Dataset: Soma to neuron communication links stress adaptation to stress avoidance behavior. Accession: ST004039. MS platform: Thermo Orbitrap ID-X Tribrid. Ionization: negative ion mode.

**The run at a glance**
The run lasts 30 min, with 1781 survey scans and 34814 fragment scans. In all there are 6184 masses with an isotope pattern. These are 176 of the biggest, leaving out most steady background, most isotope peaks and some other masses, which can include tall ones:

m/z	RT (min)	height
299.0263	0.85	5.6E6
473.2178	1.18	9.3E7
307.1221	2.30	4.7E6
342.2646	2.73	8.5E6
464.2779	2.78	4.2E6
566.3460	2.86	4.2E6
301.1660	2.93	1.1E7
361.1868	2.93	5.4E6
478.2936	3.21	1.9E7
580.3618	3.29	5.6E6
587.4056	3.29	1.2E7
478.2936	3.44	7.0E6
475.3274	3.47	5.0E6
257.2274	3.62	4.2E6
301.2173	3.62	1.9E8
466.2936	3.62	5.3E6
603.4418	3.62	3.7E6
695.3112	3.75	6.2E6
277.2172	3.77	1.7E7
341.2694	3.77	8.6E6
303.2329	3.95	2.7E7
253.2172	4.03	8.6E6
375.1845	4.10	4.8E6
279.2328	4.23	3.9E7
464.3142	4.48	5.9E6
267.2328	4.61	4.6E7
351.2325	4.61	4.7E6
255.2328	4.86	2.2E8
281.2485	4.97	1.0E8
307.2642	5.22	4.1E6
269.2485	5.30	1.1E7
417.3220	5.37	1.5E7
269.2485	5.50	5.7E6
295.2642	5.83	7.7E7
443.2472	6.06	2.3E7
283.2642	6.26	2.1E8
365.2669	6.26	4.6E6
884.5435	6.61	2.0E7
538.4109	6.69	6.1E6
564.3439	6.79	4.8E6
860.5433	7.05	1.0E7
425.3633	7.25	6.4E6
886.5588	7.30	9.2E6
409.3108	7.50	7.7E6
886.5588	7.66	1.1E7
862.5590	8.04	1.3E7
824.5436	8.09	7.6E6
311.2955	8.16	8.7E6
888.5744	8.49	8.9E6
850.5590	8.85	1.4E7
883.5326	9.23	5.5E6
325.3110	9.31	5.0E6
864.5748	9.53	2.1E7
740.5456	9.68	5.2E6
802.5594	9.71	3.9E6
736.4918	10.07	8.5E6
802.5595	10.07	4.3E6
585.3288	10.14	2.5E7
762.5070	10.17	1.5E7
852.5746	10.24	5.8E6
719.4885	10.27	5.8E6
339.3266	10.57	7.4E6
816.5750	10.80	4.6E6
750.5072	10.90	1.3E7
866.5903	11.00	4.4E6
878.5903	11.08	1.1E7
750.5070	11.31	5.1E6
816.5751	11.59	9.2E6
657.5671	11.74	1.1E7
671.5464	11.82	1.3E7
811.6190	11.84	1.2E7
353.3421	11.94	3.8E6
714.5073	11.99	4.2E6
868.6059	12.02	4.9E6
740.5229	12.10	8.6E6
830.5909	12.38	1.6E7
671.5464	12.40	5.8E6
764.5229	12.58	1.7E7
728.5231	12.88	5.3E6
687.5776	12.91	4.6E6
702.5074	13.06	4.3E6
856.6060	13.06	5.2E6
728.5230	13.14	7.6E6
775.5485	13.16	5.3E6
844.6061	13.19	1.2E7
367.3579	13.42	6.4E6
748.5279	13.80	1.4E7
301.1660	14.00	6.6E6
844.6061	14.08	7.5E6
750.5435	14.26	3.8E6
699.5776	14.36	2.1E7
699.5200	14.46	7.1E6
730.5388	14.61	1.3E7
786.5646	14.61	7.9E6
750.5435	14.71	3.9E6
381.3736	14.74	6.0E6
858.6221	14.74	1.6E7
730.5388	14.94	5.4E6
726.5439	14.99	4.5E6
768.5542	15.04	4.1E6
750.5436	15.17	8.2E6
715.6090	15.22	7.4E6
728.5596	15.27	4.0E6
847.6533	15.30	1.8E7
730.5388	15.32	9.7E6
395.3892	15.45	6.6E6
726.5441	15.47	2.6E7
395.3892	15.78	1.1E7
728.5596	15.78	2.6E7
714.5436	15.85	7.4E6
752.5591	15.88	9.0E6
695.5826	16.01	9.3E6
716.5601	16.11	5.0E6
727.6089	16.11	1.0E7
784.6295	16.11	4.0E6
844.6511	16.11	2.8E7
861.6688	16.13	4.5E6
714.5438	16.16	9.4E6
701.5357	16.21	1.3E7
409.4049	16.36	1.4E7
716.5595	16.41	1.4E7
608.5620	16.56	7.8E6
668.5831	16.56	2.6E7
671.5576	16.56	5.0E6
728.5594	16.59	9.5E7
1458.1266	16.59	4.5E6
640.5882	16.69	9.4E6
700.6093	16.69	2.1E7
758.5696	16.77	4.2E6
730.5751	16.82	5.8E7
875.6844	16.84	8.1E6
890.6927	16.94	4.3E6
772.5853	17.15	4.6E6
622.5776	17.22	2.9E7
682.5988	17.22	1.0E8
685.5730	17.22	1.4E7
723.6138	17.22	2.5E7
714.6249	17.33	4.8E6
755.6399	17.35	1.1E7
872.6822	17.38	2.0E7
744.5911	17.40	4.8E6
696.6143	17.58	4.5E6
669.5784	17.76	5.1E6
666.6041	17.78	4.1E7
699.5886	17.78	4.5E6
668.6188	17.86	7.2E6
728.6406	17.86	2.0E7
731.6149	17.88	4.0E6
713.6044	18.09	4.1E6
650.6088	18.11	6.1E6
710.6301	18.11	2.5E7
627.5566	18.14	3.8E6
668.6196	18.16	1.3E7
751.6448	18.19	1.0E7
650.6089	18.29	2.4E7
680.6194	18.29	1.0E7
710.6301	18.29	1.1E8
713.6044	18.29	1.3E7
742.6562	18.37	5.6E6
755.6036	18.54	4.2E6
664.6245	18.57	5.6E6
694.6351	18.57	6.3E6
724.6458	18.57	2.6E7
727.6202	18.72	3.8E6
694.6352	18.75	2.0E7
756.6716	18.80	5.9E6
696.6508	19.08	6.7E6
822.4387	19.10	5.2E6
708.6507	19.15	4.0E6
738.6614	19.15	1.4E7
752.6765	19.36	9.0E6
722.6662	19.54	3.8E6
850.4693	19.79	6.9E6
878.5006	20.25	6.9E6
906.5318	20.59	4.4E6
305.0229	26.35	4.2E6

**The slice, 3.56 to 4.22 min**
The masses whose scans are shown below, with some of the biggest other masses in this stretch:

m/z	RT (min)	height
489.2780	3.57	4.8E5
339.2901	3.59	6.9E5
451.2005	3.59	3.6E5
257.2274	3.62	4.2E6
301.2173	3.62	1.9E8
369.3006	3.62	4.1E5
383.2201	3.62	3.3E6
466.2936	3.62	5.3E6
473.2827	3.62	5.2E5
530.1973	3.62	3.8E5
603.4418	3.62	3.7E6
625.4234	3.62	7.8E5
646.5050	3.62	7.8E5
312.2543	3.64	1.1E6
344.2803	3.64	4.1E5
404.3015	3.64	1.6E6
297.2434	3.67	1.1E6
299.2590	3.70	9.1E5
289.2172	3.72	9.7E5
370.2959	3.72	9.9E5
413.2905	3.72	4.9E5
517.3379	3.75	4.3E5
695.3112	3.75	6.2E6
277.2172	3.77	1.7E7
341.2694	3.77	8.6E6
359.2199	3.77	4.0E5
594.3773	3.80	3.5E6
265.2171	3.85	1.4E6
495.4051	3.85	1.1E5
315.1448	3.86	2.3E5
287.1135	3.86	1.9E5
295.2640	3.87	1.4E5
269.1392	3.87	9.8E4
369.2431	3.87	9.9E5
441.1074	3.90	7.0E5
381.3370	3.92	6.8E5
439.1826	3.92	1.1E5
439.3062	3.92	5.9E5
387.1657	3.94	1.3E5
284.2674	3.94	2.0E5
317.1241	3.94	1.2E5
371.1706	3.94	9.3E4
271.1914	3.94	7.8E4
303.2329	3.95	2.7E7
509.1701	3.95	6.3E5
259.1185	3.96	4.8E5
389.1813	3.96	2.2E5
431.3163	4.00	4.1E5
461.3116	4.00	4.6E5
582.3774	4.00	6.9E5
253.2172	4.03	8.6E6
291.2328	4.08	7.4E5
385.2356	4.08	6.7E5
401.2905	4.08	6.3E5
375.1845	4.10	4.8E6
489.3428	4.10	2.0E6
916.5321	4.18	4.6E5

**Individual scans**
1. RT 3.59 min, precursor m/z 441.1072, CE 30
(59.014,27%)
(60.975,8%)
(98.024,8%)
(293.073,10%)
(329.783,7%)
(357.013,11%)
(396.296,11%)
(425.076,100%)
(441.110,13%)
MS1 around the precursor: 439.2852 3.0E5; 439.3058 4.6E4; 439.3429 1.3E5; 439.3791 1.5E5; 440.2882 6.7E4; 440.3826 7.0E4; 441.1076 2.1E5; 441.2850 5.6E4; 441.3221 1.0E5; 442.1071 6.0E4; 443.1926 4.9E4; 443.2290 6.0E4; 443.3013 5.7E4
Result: Ion formula probably C20H18ClN6O4-. This scan alone may not settle the call. The spectrum may be mixed.

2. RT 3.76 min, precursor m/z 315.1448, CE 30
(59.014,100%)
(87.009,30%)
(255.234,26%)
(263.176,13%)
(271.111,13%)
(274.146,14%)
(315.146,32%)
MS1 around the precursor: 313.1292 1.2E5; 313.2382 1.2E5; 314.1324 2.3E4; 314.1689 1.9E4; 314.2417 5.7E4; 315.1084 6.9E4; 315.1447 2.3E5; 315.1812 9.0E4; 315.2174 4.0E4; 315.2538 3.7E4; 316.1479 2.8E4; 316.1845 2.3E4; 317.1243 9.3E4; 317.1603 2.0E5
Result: Ion formula probably C15H23O7-. This scan alone may not settle the call. (p = 0.88) The spectrum may be mixed.
Peak formulas, by exact mass:
- 59.014 C2H3O2-
- 87.009 C3H3O3-
- 315.146 C15H23O7- precursor

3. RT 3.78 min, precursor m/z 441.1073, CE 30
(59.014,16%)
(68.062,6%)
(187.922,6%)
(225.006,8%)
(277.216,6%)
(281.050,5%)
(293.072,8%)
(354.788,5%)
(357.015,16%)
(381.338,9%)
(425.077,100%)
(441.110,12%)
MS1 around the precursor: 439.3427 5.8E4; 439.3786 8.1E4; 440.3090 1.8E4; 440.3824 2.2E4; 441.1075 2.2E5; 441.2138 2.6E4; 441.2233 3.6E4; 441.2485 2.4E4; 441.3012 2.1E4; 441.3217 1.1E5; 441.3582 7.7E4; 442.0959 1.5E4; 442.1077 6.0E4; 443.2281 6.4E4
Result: Ion formula probably C20H18ClN6O4-. This scan alone may not settle the call. (p = 0.70) The spectrum may be mixed.
Ranked candidates for C20H18N6O4 [M+Cl]-:
- CC(=O)OCCN(CCC#N)c1ccc(N=Nc2ccc([N+](=O)[O-])cc2C#N)cc1 0.29
- something else 0.71
Peak formulas, by exact mass:
- 59.014 C2H3O2-
- 225.006 C9H6ClN2O3-
- 425.077 C19H14ClN6O4- (CH4 lost)
- 441.110 C20H18ClN6O4- precursor

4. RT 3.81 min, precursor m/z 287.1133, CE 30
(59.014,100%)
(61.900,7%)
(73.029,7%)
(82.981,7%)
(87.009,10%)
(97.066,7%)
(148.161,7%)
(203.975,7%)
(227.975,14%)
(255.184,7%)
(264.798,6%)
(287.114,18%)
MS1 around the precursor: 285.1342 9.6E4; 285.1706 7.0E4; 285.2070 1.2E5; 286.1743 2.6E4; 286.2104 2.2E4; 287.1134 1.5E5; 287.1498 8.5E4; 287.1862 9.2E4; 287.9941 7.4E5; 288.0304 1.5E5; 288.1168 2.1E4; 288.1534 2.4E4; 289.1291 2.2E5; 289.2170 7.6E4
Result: Ion formula probably C13H19O7-. (p = 0.56) The spectrum may be mixed.
Peak formulas, by exact mass:
- 59.014 C2H3O2-
- 73.029 C3H5O2-
- 87.009 C3H3O3-
- 97.066 C6H9O-
- 287.114 C13H19O7- precursor

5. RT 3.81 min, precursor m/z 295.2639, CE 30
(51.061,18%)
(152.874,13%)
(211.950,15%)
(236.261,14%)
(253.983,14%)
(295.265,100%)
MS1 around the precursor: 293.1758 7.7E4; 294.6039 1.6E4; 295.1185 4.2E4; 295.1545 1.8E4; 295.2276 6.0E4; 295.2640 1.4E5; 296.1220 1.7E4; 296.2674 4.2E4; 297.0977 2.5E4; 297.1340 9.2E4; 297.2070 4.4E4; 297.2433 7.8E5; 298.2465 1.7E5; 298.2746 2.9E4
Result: Ion formula probably C19H35O2-. This scan alone may not settle the call.

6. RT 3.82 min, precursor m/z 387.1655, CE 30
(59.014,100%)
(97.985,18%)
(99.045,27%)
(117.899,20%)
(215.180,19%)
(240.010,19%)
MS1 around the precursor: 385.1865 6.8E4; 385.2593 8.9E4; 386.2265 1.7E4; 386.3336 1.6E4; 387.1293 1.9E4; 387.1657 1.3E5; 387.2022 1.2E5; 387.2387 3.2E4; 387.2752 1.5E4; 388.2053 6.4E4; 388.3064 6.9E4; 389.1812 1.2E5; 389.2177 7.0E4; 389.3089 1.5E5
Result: Ion formula probably C18H27O9-. (p = 0.65) The spectrum may be mixed.
Peak formulas, by exact mass:
- 59.014 C2H3O2-
- 99.045 C5H7O2-

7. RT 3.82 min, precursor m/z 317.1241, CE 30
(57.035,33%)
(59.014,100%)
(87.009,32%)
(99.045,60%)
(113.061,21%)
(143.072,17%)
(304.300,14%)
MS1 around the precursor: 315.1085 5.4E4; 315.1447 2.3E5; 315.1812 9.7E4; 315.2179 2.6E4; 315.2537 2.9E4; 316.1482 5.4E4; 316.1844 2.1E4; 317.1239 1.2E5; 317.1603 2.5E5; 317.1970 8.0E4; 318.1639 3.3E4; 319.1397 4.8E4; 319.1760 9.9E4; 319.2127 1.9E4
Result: Ion formula probably C14H21O8-. (p = 0.57) The spectrum may be mixed.
Peak formulas, by exact mass:
- 57.035 C3H5O-
- 59.014 C2H3O2-
- 87.009 C3H3O3-
- 99.045 C5H7O2-
- 113.061 C6H9O2-
- 143.072 C7H11O3-

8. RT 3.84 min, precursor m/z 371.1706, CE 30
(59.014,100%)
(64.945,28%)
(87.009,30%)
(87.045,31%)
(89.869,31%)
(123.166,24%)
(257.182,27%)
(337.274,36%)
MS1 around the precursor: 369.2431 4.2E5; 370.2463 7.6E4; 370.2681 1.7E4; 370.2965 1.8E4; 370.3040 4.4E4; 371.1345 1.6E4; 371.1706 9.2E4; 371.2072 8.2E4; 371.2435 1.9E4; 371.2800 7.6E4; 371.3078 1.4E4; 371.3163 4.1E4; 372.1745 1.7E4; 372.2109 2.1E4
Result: Ion formula probably C18H27O8-. (p = 0.59) The spectrum may be mixed.
Peak formulas, by exact mass:
- 59.014 C2H3O2-
- 87.009 C3H3O3-
- 87.045 C4H7O2-

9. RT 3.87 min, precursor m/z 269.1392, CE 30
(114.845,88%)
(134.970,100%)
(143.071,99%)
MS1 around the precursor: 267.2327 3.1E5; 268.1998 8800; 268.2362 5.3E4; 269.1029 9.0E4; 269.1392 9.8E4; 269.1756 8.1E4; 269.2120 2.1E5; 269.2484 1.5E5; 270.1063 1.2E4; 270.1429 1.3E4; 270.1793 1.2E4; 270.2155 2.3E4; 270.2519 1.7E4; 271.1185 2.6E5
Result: Ion formula probably C14H21O5-. The spectrum may be mixed.

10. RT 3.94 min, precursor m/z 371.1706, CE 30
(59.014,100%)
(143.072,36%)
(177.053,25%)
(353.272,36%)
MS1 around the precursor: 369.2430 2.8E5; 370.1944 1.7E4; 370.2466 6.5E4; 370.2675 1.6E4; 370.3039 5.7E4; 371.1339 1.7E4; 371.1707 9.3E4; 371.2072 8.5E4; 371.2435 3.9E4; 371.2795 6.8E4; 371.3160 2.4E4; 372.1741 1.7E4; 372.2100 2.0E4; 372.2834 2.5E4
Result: The ion is C18H27O8-. (p = 0.96).
Peak formulas, by exact mass:
- 59.014 C2H3O2-
- 143.072 C7H11O3-

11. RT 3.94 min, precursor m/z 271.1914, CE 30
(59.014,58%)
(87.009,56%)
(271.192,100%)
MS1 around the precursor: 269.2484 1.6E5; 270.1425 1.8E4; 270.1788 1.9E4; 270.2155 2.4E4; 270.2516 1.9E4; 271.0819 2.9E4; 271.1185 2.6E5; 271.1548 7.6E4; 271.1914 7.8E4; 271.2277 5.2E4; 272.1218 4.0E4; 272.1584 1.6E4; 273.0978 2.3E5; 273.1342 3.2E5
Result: The ion is C15H27O4-. (p = 0.99).
Peak formulas, by exact mass:
- 59.014 C2H3O2-
- 87.009 C3H3O3-
- 271.192 C15H27O4- precursor

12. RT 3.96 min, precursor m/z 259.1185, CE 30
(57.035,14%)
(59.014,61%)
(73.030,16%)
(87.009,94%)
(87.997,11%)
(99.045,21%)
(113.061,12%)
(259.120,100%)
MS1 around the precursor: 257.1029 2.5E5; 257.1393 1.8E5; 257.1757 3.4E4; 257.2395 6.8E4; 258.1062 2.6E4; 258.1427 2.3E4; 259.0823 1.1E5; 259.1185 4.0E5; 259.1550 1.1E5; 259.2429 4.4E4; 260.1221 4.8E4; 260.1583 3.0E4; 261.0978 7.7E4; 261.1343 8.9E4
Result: The ion is C12H19O6-. (p = 1.00).
Peak formulas, by exact mass:
- 57.035 C3H5O-
- 59.014 C2H3O2-
- 73.030 C3H5O2-
- 87.009 C3H3O3-
- 99.045 C5H7O2-
- 113.061 C6H9O2-
- 259.120 C12H19O6- precursor

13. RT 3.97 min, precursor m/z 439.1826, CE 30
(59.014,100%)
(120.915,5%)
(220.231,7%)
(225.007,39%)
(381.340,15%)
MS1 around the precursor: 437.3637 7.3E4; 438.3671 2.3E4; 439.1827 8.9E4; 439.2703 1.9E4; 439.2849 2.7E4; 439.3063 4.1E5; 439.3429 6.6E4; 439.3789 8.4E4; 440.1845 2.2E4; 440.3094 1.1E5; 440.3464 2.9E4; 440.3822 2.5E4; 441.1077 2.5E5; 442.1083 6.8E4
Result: Tentative formulas, best first: C19H27N4O8- 0.20. The spectrum may be mixed.

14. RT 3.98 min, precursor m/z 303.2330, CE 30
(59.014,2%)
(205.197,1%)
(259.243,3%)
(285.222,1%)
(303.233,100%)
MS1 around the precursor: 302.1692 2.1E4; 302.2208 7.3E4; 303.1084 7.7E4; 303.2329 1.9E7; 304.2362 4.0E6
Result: Ion C20H31O2-, likely [M-H]- of C20H32O2; structure open. (p = 0.97). Likely class: Fatty Acyls.
Peak formulas, by exact mass:
- 59.014 C2H3O2-
- 205.197 C15H25- (C5H6O2 lost)
- 259.243 C19H31- (CO2 lost)
- 285.222 C20H29O- (H2O lost)
- 303.233 C20H31O2- precursor

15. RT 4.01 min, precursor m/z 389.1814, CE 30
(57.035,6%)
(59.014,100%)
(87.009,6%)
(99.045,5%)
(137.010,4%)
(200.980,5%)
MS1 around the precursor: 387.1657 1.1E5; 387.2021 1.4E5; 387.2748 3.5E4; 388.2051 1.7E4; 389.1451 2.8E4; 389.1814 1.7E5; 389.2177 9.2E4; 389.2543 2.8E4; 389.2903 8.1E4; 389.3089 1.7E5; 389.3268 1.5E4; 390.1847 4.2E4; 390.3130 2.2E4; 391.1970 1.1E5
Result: The ion is C18H29O9-. (p = 0.99).
Peak formulas, by exact mass:
- 57.035 C3H5O-
- 59.014 C2H3O2-
- 87.009 C3H3O3-
- 99.045 C5H7O2-
- 137.010 C3H5O6-

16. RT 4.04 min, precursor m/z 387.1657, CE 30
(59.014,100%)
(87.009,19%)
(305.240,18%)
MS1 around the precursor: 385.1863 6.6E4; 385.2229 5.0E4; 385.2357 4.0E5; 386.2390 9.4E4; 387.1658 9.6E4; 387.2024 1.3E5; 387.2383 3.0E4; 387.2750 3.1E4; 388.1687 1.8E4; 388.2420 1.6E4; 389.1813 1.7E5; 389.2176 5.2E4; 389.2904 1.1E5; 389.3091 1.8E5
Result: The ion is C18H27O9-. (p = 0.98).
Peak formulas, by exact mass:
- 59.014 C2H3O2-
- 87.009 C3H3O3-

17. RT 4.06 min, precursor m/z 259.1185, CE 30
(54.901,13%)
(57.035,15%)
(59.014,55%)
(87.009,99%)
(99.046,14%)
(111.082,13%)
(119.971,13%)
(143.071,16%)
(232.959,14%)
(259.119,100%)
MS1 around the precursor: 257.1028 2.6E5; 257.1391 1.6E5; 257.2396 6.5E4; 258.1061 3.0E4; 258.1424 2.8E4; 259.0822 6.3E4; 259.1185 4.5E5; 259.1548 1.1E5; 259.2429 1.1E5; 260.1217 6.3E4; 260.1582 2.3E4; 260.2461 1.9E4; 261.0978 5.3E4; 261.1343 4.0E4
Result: The ion is C12H19O6-. (p = 1.00).
Peak formulas, by exact mass:
- 57.035 C3H5O-
- 59.014 C2H3O2-
- 87.009 C3H3O3-
- 99.046 C5H7O2-
- 111.082 C7H11O-
- 143.071 C7H11O3-
- 259.119 C12H19O6- precursor

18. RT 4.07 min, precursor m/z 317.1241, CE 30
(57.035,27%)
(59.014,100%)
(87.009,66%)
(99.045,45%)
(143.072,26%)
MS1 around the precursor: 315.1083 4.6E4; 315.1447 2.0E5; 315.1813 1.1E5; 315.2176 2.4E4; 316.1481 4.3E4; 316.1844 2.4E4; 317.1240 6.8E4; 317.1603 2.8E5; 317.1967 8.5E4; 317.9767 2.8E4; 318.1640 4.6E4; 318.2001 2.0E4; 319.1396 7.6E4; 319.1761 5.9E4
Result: The ion is C14H21O8-. (p = 0.94).
Peak formulas, by exact mass:
- 57.035 C3H5O-
- 59.014 C2H3O2-
- 87.009 C3H3O3-
- 99.045 C5H7O2-
- 143.072 C7H11O3-

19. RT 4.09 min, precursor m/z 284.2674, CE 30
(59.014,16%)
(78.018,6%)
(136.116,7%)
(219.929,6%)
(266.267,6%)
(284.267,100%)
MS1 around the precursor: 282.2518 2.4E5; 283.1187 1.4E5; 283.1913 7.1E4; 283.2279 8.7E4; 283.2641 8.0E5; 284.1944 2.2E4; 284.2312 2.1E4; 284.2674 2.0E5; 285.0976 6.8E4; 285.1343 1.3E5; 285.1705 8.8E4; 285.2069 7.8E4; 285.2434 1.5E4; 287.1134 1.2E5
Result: Ion formula probably C18H35O2-. The selected precursor is its M+1 isotope peak.

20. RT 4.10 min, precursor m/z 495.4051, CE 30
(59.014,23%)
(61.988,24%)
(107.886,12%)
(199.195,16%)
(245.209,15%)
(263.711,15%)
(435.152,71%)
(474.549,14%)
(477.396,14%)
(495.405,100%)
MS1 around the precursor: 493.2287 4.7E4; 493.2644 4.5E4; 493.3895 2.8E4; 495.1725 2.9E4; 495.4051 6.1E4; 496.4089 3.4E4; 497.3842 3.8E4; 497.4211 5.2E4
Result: Mass differences fit H2O to 477.396.

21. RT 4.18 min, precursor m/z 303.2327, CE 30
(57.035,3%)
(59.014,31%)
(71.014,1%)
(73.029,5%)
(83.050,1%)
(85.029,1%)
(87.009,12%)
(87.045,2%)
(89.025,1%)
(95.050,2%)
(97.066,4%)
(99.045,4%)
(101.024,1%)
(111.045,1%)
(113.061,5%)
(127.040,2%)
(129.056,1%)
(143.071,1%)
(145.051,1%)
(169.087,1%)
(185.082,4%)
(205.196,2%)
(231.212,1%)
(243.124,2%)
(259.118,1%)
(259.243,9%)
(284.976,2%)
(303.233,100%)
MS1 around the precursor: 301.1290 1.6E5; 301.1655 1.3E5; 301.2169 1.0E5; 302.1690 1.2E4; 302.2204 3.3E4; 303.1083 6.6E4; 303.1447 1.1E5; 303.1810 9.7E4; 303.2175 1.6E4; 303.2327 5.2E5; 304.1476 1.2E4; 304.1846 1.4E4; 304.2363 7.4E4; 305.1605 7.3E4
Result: The ion is C20H31O2-. (p = 1.00).
Peak formulas, by exact mass:
- 57.035 C3H5O-
- 59.014 C2H3O2-
- 71.014 C3H3O2-
- 73.029 C3H5O2-
- 87.045 C4H7O2-
- 95.050 C6H7O-
- 97.066 C6H9O-
- 99.045 C5H7O2-
- 111.045 C6H7O2-
- 113.061 C6H9O2-
- 205.196 C15H25- (C5H6O2 lost)
- 259.243 C19H31- (CO2 lost)
- 303.233 C20H31O2- precursor

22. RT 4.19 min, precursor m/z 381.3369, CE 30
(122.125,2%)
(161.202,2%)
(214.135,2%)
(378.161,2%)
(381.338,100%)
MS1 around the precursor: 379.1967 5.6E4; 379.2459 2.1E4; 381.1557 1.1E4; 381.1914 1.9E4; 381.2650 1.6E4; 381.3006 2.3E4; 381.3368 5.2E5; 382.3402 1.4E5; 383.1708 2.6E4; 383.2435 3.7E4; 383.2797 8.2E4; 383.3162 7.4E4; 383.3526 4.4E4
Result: The ion is C24H45O3-. This scan alone may not settle the call.

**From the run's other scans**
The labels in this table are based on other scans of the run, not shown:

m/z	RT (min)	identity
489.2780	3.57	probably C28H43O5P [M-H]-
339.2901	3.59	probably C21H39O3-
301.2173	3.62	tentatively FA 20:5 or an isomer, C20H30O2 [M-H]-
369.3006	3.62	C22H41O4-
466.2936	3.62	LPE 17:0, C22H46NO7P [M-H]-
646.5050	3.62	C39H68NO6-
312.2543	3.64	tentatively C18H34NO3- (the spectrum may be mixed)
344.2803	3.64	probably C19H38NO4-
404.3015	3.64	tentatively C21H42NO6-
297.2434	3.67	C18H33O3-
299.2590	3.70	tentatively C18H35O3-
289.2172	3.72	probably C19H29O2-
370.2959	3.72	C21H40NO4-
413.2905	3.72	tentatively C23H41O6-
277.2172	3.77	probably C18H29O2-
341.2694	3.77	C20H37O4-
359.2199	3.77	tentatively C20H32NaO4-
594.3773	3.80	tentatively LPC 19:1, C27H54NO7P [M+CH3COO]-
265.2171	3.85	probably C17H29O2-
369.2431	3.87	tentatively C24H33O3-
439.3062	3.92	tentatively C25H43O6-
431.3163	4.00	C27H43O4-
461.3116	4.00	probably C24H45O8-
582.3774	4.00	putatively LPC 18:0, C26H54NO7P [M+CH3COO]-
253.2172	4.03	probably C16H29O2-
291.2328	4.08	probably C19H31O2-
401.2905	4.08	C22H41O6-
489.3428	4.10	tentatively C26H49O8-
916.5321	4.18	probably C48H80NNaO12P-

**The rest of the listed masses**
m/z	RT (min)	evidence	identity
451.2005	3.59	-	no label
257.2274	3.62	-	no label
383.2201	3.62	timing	probably [M-H+CH3COONa]- of the molecule that gives 301.2173 (tentatively FA 20:5 or an isomer)
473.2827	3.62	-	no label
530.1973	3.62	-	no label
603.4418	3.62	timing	probably [2M-H]- of the molecule that gives 301.2173 (tentatively FA 20:5 or an isomer)
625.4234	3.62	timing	probably [2M+Na-2H]- of the molecule that gives 301.2173 (tentatively FA 20:5 or an isomer)
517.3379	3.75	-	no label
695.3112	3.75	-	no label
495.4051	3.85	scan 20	no label
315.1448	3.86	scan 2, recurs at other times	tentatively C15H23O7- (the spectrum may be mixed) (perhaps background, or a peak's tail)
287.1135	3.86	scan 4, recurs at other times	tentatively C13H19O7- (the spectrum may be mixed) (perhaps background, or a peak's tail)
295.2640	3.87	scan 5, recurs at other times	tentatively C19H35O2- (perhaps background, or a peak's tail)
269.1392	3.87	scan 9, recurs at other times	tentatively C14H21O5- (the spectrum may be mixed) (perhaps background, or a peak's tail)
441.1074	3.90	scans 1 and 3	tentatively C20H18ClN6O4- (the spectrum may be mixed)
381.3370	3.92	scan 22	probably C24H45O3-
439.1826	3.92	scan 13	no label
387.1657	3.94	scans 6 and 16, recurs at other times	tentatively C18H27O9- (the spectrum may be mixed) (perhaps background, or a peak's tail)
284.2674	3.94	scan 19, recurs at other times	perhaps an isotope peak of C18H35O2- (perhaps background, or a peak's tail)
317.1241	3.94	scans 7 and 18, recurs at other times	tentatively C14H21O8- (the spectrum may be mixed) (perhaps background, or a peak's tail)
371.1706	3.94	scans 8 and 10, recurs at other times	tentatively C18H27O8- (the spectrum may be mixed) (perhaps background, or a peak's tail)
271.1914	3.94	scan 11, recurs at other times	C15H27O4- (perhaps background, or a peak's tail)
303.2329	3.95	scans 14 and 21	probably C20H32O2 [M-H]-
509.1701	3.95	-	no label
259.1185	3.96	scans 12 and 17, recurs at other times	C12H19O6- (perhaps background, or a peak's tail)
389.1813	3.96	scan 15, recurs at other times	C18H29O9- (perhaps background, or a peak's tail)
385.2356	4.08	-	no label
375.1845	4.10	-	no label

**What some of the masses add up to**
- At 3.62 min, 4 masses probably come from one molecule, tentatively FA 20:5 or an isomer (C20H30O2): 301.2173 [M-H]-, 383.2201 [M-H+CH3COONa]-, 603.4418 [2M-H]- and 625.4234 [2M+Na-2H]-.